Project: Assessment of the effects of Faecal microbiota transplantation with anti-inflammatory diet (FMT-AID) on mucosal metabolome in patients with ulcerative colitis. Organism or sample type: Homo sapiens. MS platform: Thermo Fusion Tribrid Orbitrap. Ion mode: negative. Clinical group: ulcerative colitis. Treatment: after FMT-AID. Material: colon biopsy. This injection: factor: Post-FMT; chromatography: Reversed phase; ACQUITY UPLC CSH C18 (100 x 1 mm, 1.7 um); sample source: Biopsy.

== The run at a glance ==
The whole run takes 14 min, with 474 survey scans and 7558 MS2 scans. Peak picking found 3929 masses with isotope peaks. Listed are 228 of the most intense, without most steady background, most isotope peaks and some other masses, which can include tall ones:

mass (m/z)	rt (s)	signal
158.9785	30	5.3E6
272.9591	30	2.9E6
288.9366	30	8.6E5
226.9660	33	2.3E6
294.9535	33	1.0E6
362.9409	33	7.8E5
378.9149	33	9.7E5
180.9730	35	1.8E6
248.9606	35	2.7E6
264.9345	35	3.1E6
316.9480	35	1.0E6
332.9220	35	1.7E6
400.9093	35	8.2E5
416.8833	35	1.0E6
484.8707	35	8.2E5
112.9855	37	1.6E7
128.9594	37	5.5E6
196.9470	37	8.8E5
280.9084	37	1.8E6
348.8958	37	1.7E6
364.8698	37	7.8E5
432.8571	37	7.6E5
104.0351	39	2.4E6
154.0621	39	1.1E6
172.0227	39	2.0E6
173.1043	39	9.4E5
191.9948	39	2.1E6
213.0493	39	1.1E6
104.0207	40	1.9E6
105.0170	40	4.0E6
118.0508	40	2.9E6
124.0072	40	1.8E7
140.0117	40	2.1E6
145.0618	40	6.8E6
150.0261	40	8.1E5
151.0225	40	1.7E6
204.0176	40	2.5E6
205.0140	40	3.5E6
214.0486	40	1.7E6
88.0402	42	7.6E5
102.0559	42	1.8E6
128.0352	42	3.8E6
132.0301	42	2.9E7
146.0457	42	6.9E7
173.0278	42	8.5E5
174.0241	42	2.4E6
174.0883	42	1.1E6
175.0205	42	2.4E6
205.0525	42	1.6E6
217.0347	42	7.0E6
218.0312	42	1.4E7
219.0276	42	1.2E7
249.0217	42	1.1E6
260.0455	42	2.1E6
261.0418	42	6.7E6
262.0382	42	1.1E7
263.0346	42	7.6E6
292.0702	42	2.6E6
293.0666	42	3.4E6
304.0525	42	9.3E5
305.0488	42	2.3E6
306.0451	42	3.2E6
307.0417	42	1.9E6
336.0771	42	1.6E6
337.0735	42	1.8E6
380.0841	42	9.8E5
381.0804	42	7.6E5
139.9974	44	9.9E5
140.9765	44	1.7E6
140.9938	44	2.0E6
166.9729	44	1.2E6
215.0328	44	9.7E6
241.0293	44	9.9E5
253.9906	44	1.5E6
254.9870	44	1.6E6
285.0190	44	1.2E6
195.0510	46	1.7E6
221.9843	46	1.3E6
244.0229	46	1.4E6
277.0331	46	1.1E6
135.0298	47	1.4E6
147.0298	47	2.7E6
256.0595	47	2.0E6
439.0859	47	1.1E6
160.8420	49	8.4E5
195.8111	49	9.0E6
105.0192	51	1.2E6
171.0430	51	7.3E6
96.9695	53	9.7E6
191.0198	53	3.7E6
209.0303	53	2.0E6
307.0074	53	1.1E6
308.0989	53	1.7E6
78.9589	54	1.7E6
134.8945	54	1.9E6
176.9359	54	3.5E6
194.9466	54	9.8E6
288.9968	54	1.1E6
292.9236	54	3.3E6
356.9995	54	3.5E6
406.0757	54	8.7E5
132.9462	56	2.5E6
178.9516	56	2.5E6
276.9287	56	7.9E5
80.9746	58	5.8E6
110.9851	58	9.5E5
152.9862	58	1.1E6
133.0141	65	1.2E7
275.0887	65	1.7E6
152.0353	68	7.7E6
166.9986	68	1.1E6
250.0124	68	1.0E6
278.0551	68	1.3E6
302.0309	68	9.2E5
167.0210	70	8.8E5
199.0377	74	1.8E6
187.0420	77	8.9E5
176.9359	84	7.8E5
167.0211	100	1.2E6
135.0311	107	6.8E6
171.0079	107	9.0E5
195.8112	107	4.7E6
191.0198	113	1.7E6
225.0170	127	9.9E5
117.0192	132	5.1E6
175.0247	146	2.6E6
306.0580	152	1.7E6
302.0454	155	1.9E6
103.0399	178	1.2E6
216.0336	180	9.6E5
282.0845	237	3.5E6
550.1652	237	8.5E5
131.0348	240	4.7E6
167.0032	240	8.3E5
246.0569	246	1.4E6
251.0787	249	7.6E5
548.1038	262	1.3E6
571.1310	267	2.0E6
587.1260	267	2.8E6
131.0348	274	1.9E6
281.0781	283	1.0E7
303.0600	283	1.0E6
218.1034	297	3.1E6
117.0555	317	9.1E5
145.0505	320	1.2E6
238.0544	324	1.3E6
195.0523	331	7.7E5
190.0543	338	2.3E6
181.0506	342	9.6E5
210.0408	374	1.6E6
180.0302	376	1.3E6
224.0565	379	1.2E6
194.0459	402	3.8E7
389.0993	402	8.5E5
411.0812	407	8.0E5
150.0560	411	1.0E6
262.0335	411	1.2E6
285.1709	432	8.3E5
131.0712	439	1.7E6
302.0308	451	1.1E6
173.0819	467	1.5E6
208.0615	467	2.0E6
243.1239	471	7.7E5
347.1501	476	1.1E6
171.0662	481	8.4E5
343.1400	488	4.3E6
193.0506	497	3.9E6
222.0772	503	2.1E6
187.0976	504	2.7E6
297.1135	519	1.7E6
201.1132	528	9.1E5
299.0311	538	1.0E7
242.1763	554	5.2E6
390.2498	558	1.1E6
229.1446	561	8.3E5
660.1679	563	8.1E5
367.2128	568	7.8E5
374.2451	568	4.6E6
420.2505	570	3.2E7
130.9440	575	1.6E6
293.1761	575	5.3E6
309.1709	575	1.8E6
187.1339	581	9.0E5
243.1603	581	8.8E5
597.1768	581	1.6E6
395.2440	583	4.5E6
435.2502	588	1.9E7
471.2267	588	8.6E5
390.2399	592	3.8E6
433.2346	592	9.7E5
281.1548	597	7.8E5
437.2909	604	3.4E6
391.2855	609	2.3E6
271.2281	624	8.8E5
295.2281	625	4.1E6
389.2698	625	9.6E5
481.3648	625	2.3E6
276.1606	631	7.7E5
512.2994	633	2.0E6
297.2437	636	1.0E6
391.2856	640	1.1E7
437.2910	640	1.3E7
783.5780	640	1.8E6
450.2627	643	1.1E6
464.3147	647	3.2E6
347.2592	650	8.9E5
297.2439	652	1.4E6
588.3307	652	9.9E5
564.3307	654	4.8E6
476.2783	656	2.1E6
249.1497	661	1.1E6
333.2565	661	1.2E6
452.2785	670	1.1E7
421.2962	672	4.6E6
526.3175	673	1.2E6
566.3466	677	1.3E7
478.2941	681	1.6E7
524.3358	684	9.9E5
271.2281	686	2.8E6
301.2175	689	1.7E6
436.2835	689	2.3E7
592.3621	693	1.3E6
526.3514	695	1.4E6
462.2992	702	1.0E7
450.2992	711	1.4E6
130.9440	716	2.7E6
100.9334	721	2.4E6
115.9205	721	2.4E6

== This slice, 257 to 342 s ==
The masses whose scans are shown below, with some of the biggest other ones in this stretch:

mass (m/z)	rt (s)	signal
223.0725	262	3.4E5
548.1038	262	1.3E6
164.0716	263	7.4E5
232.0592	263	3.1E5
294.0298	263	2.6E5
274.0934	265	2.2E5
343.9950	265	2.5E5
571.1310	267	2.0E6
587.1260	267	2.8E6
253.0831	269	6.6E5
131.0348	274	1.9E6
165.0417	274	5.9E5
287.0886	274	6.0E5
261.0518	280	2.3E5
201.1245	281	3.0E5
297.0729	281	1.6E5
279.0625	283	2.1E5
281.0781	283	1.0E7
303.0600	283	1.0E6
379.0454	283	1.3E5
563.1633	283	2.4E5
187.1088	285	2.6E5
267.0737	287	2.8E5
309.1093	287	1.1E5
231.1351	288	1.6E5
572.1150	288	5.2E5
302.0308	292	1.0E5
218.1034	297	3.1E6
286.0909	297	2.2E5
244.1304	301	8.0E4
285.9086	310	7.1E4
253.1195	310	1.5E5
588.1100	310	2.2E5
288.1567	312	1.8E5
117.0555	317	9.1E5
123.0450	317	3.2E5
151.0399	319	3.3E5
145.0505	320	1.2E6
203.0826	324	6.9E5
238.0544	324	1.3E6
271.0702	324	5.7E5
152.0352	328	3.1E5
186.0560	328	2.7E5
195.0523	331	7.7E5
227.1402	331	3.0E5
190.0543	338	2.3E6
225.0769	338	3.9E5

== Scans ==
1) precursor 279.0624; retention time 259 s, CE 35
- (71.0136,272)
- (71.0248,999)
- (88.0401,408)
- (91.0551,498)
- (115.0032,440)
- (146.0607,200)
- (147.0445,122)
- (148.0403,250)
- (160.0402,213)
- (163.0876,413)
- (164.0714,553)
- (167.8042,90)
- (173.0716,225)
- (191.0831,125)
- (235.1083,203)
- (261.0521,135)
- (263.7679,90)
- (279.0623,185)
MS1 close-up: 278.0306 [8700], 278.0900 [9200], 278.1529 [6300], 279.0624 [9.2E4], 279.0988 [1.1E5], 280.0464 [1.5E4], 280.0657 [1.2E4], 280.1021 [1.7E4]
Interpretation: Assigned ions: 164.0714 C9H10NO2-, 163.0876 C9H11N2O-, 115.0032 C4H3O4-, 91.0551 C7H7-, 88.0401 C3H6NO2-, 71.0248 C2H3N2O-. Tentative composition C12H11N2O6-. The spectrum may be mixed.

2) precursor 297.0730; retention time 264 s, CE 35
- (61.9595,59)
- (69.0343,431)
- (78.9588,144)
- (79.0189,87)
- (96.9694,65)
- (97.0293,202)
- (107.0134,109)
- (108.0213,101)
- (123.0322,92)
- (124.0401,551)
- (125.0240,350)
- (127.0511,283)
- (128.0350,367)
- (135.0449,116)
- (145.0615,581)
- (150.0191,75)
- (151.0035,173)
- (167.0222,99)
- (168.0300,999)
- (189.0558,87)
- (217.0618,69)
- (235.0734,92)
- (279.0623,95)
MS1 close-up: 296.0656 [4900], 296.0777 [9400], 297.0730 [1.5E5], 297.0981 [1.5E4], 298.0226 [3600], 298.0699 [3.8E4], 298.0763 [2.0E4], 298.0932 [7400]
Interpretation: Peaks explained: 168.0300 C7H6NO4-, 145.0615 C5H9N2O3-. Composition C12H13N2O7-; not identified further. Class: Carboxylic acids and derivatives.

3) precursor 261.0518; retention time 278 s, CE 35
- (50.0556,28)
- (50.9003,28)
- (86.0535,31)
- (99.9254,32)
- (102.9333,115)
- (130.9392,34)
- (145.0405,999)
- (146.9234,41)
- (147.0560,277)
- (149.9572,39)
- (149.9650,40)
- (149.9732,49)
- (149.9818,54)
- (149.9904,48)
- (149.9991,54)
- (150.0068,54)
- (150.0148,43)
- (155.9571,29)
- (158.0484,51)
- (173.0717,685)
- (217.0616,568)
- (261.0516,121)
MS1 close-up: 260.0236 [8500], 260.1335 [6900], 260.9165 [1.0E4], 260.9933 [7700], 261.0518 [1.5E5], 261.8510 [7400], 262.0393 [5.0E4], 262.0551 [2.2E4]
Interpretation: Likely formula C12H10N2O5 ([M-H]-, ion C12H9N2O5-).
Ranked candidates for C12H10N2O5 [M-H]-: 0.10 O=C(O)CC(C(=O)O)n1cnc2ccccc2c1=O (in silico); 0.06 7-Carboxynalidixic acid, CCn1cc(C(=O)O)c(=O)c2ccc(C(=O)O)nc21; 0.03 O=C(O)C1CC1(C(=O)O)c1ccc2[nH]c(=O)[nH]c2c1; 0.03 cinoxacin, CCn1nc(C(=O)O)c(=O)c2cc3c(cc21)OCO3; 0.78 none of these

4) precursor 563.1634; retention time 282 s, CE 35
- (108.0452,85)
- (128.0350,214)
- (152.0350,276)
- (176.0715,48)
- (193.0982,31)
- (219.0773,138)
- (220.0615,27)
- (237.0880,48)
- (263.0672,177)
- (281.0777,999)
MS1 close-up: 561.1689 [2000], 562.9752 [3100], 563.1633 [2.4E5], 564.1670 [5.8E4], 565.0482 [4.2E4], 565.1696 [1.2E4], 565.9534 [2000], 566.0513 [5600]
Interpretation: Composition C24H27N4O12-; not identified further. Class: Carboxylic acids and derivatives. This ion alone may not settle the call.

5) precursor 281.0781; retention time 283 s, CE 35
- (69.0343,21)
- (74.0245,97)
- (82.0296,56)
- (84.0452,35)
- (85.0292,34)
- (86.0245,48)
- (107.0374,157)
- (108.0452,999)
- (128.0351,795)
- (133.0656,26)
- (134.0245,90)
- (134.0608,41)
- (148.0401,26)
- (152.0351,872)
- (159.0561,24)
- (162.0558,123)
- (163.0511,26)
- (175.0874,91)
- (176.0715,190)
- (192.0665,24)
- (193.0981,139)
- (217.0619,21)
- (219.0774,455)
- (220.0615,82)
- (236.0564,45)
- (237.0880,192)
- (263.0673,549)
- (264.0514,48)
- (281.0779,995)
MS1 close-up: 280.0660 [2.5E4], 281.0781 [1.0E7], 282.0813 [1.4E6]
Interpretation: Composition C12H13N2O6-; not identified further.

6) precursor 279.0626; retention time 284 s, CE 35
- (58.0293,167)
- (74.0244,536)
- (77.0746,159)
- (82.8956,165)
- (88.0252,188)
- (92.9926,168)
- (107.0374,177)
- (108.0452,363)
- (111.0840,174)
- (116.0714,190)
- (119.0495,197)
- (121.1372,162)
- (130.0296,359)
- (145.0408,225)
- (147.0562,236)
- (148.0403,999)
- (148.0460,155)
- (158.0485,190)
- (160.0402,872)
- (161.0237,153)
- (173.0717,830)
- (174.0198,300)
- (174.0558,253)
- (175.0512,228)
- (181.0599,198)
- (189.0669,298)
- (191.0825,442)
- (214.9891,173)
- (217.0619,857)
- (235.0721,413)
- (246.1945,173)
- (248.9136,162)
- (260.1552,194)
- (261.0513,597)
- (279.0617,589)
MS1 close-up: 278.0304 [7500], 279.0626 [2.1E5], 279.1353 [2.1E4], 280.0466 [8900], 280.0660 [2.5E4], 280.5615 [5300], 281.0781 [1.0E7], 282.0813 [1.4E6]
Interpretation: Composition C12H11N2O6-; not identified further. Class: Carboxylic acids and derivatives.

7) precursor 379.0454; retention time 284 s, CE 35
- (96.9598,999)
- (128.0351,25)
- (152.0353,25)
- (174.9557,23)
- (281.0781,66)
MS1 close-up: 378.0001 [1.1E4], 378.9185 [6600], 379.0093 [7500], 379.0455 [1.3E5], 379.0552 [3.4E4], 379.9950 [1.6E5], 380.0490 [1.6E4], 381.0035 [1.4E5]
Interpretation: Formula C12H16N2O10S ([M-H]-), rings plus double bonds: 6. No structure assigned.

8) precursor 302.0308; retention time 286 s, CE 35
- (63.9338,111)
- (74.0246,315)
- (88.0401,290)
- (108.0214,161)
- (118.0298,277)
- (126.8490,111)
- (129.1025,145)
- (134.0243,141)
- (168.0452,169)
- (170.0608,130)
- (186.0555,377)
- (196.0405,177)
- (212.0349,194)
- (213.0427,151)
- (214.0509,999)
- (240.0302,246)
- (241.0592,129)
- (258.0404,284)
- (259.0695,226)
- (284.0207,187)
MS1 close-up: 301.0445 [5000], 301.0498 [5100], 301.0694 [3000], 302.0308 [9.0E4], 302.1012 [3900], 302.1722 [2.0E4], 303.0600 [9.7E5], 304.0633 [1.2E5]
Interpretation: Likely formula C14H9NO7 ([M-H]-, ion C14H8NO7-).

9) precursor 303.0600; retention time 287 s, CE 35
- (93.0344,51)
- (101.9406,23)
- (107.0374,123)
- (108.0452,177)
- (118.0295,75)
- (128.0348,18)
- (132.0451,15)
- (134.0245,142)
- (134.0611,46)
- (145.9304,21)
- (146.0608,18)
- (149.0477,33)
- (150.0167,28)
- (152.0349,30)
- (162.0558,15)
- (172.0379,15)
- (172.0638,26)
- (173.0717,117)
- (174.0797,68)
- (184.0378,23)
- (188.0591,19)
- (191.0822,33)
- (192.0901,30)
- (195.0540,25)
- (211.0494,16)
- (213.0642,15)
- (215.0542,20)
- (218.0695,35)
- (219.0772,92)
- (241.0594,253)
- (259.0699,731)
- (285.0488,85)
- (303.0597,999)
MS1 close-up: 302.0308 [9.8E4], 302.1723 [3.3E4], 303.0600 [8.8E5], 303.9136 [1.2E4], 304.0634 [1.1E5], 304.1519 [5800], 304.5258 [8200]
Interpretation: Elutes with scan 5, and the two masses fit one molecule, C12H14N2O6, as [M-H]- there and [M+Na-2H]- here. So this ion is probably C12H12N2NaO6-.

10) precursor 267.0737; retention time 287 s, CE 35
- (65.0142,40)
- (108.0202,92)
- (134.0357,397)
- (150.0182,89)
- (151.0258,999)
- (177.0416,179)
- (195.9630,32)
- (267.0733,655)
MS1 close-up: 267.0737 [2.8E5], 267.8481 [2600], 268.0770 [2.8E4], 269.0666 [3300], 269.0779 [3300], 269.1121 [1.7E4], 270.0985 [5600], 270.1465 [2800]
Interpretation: Likely formula C10H12N4O5 ([M-H]-, ion C10H11N4O5-).
Ranked candidates for C10H12N4O5 [M-H]-: 0.13 O=c1[nH]c2cn(C3CC(O)C(CO)O3)c(=O)nc2[nH]1; 0.09 O=c1[nH]c(=O)c2ncn(C3CC(O)C(CO)O3)c2[nH]1; 0.08 O=c1ncc2[nH]c(=O)n(C3CC(O)C(CO)O3)c2[nH]1; 0.08 O=c1[nH]c(=O)n(C2CC(O)C(CO)O2)c2nc[nH]c12; 0.08 O=c1[nH]c2ncn(C3CC(O)C(CO)O3)c(=O)c2[nH]1; 0.54 none of these

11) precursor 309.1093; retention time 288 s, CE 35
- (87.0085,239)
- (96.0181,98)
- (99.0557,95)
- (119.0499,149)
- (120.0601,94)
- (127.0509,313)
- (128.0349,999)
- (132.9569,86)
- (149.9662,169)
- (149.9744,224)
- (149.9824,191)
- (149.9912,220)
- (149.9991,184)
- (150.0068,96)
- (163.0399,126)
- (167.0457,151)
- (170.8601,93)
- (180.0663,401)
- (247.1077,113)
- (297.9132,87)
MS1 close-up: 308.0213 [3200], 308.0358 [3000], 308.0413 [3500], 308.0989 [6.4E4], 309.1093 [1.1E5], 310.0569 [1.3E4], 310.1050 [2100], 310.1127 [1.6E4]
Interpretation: Assigned product ions: 180.0663 C9H10NO3-, 128.0349 C5H6NO3-. Composition C14H17N2O6-; not identified further. Class: Carboxylic acids and derivatives.

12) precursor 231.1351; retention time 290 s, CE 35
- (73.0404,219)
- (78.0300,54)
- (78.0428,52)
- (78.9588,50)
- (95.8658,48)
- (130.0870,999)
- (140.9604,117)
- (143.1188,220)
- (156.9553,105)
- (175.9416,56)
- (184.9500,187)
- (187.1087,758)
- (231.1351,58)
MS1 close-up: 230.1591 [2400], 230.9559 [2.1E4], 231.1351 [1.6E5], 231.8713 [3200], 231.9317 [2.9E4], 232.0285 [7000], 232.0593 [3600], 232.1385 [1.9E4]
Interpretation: Likely formula C10H20N2O4 ([M-H]-, ion C10H19N2O4-). Class: Carboxylic acids and derivatives.
Ranked candidates for C10H20N2O4 [M-H]-: 0.18 Threonylleucine, CC(C)CC(NC(=O)C(N)C(C)O)C(=O)O; 0.16 Thr-Ile, CCC(C)C(NC(=O)C(N)C(C)O)C(=O)O; 0.66 none of these

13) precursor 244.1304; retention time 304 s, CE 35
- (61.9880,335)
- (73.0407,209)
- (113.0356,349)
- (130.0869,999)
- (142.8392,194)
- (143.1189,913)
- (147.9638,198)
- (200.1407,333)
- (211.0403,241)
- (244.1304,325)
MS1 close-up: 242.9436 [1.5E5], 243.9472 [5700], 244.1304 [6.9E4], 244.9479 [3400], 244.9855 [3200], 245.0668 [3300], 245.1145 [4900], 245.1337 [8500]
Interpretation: Composition C10H18N3O4-; not identified further.

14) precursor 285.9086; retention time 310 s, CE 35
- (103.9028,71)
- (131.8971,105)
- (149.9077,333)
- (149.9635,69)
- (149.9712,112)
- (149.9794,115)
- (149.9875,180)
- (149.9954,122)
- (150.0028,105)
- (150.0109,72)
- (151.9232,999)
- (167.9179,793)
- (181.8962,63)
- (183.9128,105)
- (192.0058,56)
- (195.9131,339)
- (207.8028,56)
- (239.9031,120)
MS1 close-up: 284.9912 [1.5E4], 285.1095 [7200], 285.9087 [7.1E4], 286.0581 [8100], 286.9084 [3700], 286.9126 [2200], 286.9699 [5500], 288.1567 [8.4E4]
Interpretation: Reads as inorganic or metal-containing ion.

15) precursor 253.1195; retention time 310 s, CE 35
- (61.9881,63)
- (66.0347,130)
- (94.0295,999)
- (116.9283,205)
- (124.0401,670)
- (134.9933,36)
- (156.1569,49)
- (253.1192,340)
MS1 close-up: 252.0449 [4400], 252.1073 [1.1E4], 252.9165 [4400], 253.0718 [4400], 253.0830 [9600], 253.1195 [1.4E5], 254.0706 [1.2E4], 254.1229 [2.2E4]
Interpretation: Likely formula C12H18N2O4 ([M-H]-, ion C12H17N2O4-). This scan alone may not settle the call.
Ranked candidates for C12H18N2O4 [M-H]-: 0.21 pyrraline, NC(CCCCn1c(C=O)ccc1CO)C(=O)O; 0.05 Pyridosine, Cc1cc(=O)c(O)cn1CCCCC(N)C(=O)O; 0.03 NC(CCCC[n+]1cc([O-])cc(CO)c1)C(=O)O; 0.03 CCCCC(Nn1c(C=O)ccc1CO)C(=O)O; 0.68 none of these

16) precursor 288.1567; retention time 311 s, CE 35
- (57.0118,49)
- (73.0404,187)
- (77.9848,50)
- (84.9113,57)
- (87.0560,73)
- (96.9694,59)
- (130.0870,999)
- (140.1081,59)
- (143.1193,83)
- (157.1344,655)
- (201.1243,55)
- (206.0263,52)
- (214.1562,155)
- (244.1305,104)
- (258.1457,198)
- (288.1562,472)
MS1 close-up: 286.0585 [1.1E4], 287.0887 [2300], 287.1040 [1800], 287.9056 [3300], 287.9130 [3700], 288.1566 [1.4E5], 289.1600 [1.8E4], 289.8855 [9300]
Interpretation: Likely formula C12H23N3O5 ([M-H]-, ion C12H22N3O5-).
Ranked candidates for C12H23N3O5 [M-H]-: 0.13 Ser-Ala-Ile, CCC(C)C(NC(=O)C(C)NC(=O)C(N)CO)C(=O)O; 0.10 Ser-Ala-Leu, CC(C)CC(NC(=O)C(C)NC(=O)C(N)CO)C(=O)O; 0.77 none of these

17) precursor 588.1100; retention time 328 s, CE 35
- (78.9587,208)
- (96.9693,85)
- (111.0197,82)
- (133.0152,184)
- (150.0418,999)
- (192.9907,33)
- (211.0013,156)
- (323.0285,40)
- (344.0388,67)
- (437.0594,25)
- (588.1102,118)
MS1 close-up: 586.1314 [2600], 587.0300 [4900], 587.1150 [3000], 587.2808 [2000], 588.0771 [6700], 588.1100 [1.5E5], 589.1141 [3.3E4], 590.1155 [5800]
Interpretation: Peaks explained: 150.0418 C5H4N5O-, 111.0197 C4H3N2O2-, 96.9693 H2O4P-, 78.9587 O3P-. Likely formula C19H24N7O13P ([M-H]-, ion C19H23N7O13P-).

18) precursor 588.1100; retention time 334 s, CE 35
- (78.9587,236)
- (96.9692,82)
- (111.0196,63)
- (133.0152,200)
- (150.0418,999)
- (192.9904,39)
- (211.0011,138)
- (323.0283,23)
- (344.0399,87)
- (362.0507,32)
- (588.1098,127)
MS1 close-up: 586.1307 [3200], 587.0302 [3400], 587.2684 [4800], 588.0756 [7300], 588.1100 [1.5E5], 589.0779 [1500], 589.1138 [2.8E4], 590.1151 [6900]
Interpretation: Fragment formulas: 150.0418 C5H4N5O-, 78.9587 O3P-. Likely formula C19H24N7O13P ([M-H]-, ion C19H23N7O13P-). Class: Purine nucleotides.

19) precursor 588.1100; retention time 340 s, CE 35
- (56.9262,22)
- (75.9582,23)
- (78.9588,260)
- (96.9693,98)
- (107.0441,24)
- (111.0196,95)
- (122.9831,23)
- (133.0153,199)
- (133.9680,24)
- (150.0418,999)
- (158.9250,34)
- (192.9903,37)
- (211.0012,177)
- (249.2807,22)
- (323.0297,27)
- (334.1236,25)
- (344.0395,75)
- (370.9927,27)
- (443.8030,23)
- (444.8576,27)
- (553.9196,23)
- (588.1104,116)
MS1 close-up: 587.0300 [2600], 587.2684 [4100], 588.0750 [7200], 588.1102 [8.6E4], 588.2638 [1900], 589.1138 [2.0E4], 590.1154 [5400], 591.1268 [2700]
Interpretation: Likely formula C19H24N7O13P ([M-H]-, ion C19H23N7O13P-).

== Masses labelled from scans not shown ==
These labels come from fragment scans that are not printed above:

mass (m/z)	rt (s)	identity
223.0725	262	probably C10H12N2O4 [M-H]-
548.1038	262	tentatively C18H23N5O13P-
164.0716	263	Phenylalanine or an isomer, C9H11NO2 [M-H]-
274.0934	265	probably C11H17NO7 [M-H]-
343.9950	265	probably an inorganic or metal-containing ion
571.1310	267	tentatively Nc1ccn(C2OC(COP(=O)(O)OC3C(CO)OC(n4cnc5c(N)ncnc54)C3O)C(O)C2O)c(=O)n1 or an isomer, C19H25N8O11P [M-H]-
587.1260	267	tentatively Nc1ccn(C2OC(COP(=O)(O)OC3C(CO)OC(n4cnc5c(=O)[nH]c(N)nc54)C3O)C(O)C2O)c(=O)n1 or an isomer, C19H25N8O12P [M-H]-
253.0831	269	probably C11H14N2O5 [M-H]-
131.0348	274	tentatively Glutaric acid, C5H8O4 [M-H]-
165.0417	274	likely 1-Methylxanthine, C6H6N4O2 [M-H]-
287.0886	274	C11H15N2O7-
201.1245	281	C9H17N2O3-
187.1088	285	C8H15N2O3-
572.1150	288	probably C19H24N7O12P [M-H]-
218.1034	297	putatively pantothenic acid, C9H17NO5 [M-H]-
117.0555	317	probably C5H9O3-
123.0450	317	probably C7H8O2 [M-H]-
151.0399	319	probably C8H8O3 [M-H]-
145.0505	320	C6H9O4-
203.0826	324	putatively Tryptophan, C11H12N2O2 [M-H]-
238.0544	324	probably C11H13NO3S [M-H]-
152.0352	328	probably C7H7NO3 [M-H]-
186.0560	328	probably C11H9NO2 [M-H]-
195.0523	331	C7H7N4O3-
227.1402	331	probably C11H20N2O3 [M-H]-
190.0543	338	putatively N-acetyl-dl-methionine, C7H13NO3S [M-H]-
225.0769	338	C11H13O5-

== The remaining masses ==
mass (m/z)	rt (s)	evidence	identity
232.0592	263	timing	probably [M-H+HCOONa]- of the molecule that gives 164.0716 (Phenylalanine or an isomer)
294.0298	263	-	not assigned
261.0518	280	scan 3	probably C12H10N2O5 [M-H]-
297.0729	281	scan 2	C12H13N2O7-
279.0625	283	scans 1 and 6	tentatively C12H11N2O6- (the spectrum may be mixed)
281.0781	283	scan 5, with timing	probably [M-H]- of the molecule that gives 303.0600 (C12H14N2O6)
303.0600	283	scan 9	probably C12H14N2O6 [M+Na-2H]-
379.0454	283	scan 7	probably C12H16N2O10S [M-H]-
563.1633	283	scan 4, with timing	probably [2M-H]- of the molecule that gives 303.0600 (C12H14N2O6)
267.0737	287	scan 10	probably C10H12N4O5 [M-H]-
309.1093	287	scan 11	C14H17N2O6-
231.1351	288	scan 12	probably C10H20N2O4 [M-H]-
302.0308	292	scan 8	probably C14H9NO7 [M-H]-
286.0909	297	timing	probably [M-H+HCOONa]- of the molecule that gives 218.1034 (putatively pantothenic acid)
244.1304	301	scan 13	C10H18N3O4-
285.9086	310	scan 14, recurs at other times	probably an inorganic or metal-containing ion (perhaps background, or a peak's tail)
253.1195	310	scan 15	probably C12H18N2O4 [M-H]-
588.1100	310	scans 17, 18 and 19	probably C19H24N7O13P [M-H]-
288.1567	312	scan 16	probably C12H23N3O5 [M-H]-
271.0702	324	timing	probably [M-H+HCOONa]- of the molecule that gives 203.0826 (putatively Tryptophan)

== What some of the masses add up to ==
- At 263 s, 2 masses probably come from one molecule, Phenylalanine or an isomer (C9H11NO2): 164.0716 [M-H]- and 232.0592 [M-H+HCOONa]-.
- At 283 s, 3 masses probably come from one molecule, C12H14N2O6: 303.0600 [M+Na-2H]-, 281.0781 [M-H]- and 563.1633 [2M-H]-.
- At 297 s, 2 masses probably come from one molecule, putatively pantothenic acid (C9H17NO5): 218.1034 [M-H]- and 286.0909 [M-H+HCOONa]-.
- At 324 s, 2 masses probably come from one molecule, putatively Tryptophan (C11H12N2O2): 203.0826 [M-H]- and 271.0702 [M-H+HCOONa]-.